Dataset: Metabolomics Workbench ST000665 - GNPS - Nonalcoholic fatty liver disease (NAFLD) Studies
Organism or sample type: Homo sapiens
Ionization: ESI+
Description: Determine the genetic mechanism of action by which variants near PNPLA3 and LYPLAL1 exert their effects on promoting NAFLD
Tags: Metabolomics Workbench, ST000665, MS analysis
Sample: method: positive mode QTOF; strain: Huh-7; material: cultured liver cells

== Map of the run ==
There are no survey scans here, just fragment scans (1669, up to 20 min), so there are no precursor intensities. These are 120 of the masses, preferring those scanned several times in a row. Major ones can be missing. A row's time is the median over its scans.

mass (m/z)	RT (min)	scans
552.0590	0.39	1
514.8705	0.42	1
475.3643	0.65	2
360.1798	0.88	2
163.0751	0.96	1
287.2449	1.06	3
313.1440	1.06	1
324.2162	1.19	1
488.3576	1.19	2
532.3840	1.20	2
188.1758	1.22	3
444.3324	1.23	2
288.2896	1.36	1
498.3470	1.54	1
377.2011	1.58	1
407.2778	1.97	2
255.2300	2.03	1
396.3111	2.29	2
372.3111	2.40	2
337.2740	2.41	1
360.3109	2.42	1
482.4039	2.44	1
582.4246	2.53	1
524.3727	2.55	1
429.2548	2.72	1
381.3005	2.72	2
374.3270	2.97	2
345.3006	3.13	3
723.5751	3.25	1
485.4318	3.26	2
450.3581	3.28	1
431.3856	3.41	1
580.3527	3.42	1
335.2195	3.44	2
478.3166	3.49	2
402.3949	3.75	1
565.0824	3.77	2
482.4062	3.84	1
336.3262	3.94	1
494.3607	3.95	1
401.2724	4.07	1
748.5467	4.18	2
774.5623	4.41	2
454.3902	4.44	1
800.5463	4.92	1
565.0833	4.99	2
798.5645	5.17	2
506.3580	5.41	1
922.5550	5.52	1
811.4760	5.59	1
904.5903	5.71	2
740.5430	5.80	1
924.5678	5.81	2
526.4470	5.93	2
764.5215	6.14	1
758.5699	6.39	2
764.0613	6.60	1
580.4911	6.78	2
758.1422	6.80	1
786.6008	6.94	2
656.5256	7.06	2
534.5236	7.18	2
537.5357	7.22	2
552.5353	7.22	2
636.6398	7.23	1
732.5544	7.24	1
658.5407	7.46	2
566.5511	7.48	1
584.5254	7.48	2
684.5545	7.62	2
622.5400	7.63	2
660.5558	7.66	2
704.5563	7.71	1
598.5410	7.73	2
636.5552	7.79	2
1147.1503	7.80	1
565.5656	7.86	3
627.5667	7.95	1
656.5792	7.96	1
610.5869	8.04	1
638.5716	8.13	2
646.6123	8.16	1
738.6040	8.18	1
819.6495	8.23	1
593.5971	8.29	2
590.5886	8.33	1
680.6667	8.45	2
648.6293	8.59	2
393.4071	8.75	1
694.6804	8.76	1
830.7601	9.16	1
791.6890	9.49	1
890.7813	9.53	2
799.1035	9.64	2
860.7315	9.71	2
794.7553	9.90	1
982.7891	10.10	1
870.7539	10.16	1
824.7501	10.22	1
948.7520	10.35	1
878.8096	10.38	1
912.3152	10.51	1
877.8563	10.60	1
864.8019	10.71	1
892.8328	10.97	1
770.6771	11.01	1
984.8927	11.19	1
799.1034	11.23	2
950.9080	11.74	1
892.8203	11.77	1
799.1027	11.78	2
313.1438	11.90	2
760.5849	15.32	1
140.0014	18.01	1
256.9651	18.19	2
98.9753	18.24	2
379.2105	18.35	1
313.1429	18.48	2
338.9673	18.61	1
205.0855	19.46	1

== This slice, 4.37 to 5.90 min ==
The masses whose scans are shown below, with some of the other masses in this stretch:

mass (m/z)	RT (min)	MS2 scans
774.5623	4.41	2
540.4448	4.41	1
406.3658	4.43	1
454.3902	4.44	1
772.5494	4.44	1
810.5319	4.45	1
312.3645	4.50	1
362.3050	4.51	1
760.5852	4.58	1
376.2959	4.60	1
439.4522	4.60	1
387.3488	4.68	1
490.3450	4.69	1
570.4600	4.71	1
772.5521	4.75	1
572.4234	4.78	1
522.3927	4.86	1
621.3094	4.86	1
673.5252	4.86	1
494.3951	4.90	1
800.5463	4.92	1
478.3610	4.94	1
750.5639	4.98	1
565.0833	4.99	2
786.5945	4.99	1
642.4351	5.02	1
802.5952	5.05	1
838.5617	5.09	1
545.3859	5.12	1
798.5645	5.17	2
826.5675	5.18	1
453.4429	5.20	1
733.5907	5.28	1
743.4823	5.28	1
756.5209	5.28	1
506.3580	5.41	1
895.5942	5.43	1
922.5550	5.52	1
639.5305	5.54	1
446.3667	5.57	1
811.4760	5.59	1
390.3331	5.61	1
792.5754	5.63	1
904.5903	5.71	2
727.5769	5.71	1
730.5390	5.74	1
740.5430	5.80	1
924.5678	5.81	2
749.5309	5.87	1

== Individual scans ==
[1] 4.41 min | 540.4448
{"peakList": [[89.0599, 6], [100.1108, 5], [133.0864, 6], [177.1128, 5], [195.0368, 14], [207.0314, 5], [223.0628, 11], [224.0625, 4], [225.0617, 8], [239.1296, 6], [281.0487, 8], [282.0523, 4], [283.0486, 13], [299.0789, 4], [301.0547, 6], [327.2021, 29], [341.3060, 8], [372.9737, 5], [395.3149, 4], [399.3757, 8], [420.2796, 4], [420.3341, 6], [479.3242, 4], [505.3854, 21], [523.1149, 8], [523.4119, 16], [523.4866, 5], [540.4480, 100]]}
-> Low-mass fragments fit 133.0864 C6H13O3+, 89.0599 C4H9O2+. Often a marker: 133.0864 (polyethylene glycol unit), 89.0599 (polyethylene glycol unit); isomers are possible. No confident formula. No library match.

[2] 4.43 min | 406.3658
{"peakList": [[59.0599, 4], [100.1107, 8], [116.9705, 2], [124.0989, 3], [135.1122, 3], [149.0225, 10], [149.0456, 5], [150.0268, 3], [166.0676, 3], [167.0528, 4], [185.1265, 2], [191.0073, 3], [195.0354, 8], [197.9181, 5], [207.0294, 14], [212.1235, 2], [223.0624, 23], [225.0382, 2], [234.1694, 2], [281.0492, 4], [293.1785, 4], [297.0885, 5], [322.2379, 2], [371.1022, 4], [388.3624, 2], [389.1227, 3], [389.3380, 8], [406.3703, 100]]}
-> Low-mass fragments fit 135.1122 C5H15N2O2+, 59.0599 C2H7N2+. No confident formula. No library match.

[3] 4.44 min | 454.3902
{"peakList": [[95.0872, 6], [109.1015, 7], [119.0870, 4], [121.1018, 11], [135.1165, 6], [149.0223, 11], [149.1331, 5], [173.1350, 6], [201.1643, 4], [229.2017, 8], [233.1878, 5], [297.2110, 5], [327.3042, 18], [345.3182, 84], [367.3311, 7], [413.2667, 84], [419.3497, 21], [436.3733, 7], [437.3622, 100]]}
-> Low-mass fragments fit 135.1165 C10H15+, 121.1018 C9H13+, 109.1015 C8H13+. No confident formula. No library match.

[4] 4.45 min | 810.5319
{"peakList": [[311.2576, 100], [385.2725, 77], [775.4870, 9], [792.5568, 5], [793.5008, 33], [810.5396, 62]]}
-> No confident formula. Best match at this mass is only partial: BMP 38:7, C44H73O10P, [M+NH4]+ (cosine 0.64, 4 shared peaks).

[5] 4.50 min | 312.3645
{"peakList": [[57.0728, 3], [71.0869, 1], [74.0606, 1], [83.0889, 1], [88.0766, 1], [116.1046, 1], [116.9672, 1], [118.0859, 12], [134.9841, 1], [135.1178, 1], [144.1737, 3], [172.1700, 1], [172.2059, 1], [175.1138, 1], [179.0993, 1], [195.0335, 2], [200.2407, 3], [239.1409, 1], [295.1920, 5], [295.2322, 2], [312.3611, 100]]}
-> Low-mass fragments fit 88.0766 C4H10NO+. No confident formula. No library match.

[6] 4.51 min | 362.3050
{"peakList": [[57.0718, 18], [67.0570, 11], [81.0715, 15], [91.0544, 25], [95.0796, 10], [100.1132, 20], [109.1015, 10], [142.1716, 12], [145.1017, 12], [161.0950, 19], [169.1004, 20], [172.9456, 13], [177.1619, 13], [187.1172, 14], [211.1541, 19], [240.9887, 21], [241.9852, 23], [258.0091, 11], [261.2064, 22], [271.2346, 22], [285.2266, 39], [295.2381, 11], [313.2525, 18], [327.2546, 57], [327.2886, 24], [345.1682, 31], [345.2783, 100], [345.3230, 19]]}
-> The ion is C23H40NO2+.

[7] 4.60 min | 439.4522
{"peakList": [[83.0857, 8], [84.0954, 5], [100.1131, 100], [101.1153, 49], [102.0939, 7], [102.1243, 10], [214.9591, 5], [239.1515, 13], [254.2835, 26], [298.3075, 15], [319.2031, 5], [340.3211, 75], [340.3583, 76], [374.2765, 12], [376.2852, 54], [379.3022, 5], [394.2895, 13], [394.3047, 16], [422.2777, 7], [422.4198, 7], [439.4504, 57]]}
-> Low-mass fragments fit 100.1131 C6H14N+, 83.0857 C6H11+. No confident formula. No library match.

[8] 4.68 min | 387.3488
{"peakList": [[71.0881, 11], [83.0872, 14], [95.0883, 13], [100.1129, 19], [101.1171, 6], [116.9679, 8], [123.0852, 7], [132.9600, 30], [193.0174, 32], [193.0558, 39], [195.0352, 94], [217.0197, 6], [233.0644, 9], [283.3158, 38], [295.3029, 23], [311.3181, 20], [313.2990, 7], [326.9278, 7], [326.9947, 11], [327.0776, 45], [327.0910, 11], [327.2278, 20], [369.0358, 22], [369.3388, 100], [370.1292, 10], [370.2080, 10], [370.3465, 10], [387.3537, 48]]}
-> Losses from the precursor: H2O to 369.3388. Low-mass fragments fit 100.1129 C6H14N+. No confident formula. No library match.

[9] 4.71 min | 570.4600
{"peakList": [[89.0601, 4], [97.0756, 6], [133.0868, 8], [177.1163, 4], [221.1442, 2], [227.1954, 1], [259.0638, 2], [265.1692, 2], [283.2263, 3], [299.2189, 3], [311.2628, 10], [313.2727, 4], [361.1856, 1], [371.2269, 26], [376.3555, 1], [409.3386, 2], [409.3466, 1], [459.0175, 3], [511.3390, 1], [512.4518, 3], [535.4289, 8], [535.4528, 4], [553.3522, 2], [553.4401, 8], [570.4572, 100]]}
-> Low-mass fragments fit 133.0868 C6H13O3+, 97.0756 C5H9N2+, 89.0601 C4H9O2+. Often a marker: 133.0868 (polyethylene glycol unit); isomers are possible. No confident formula. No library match.

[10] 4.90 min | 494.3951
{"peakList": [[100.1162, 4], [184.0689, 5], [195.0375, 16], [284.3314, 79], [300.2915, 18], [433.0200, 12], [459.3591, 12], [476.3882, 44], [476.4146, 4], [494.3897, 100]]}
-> Losses from the precursor: H2O + NH3 to 459.3591. Formula candidates: C28H52N3O4+ 0.84. Top candidate: [M+H]+ of C28H51N3O4. If C28H52N3O4+: peaks explained: 476.3882 C28H50N3O3+, 459.3591 C28H47N2O3+, 300.2915 C18H38NO2+, 284.3314 C19H42N+. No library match.

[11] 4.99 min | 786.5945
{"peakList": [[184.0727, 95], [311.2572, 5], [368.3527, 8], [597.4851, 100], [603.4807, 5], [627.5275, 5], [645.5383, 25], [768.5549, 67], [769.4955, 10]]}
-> Best ion formula, uncertain: C44H85NO8P+. (p = 0.83).
Assigned peaks:
  184.0727 C5H15NO4P+
  311.2572 C19H35O3+
  368.3527 C23H46NO2+
  597.4851 C32H70O7P+
  645.5383 C41H74O3P+

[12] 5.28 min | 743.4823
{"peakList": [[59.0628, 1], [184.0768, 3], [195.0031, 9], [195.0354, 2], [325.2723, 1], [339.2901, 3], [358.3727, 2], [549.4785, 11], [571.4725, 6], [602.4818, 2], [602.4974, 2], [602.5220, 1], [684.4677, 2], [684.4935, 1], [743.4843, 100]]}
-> Best ion formula, uncertain: C38H73NaO10P+.
Assigned peaks:
  195.0031 C3H9NaO6P+
  325.2723 C18H38NaO3+
  339.2901 C21H39O3+
  743.4843 precursor

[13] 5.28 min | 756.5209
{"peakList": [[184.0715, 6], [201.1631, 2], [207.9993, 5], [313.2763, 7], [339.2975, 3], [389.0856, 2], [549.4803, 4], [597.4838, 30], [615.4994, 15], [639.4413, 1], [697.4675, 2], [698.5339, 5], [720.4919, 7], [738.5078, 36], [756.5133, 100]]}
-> Formula candidates: C40H74N3O8S+ 0.08. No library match.

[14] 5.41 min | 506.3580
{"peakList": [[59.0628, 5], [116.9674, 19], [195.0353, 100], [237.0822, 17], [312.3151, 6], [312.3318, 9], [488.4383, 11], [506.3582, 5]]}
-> Formula candidates: C26H53NO6P+ 0.09. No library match.

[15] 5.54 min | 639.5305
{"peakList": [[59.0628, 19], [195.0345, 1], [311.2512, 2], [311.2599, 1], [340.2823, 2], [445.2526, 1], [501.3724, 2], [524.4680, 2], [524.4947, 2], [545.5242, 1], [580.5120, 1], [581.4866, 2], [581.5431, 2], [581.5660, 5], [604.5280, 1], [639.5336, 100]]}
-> Best ion formula, uncertain: C37H71N2O6+. Another ion of the same compound would help confirm this.

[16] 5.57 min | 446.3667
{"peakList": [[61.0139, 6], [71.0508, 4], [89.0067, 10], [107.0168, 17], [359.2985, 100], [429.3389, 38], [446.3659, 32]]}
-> C25H52NO3S+; most likely C25H48O3S as [M+NH4]+. No structure assigned. (p = 0.85).
Assigned peaks:
  89.0067 C3H5OS+
  107.0168 C3H7O2S+
  359.2985 C21H43O2S+ (C4H9NO lost)
  429.3389 C25H49O3S+ (NH3 lost)
  446.3659 precursor
Possible structures for C25H48O3S [M+NH4]+ (probability):
  CCCCCCCCCCCCCCCCCCOC(=O)CCSCCC(C)=O (in silico): 0.17
  none of these: 0.83

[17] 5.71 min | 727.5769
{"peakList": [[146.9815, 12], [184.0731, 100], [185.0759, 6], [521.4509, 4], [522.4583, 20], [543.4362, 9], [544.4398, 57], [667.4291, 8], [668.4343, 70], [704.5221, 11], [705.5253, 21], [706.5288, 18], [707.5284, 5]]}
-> Best ion formula, uncertain: C41H80N2O6P+. This scan alone may not settle the call. (p = 0.67).
Assigned peaks:
  184.0731 C5H15NO4P+

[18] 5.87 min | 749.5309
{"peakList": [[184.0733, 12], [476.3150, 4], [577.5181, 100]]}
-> C40H78O10P+; most likely C40H77O10P as [M+H]+. No structure assigned. (p = 0.95). Likely class: Glycerophospholipids.
Assigned peaks:
  577.5181 C37H69O4+

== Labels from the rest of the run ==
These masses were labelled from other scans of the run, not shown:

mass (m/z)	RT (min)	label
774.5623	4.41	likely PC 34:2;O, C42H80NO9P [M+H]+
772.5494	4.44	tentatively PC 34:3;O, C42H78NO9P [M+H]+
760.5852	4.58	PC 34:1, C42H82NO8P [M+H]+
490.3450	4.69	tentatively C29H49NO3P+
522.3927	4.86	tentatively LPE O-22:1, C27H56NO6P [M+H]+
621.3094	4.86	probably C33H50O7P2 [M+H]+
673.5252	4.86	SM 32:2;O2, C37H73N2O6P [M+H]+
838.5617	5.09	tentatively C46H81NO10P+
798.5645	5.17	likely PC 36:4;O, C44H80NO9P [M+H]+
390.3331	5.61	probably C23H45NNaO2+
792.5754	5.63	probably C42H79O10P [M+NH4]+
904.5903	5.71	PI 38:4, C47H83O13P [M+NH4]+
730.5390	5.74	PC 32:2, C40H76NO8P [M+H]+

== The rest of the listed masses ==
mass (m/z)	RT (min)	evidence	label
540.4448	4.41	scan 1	unlabelled
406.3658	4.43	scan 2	unlabelled
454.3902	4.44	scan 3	unlabelled
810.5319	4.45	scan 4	unlabelled
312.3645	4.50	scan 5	unlabelled
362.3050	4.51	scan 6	probably C23H40NO2+
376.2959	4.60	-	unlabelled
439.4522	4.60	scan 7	unlabelled
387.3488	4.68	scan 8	unlabelled
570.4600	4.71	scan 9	unlabelled
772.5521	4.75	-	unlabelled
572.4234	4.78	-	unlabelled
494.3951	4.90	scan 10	unlabelled
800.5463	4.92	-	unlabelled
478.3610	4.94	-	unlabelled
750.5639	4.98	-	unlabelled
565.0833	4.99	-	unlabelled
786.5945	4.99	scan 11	tentatively C44H85NO8P+
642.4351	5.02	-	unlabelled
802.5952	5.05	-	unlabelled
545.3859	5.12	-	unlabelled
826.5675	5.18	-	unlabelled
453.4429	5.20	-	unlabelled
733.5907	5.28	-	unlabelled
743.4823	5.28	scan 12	tentatively C38H73NaO10P+
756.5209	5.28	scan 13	unlabelled
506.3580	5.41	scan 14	unlabelled
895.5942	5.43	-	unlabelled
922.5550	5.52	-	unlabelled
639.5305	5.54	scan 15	tentatively C37H71N2O6+
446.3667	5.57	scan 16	probably C25H48O3S [M+NH4]+
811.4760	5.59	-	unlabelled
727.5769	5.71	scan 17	tentatively C41H80N2O6P+
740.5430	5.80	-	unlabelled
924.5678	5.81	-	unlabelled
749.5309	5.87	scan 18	probably C40H77O10P [M+H]+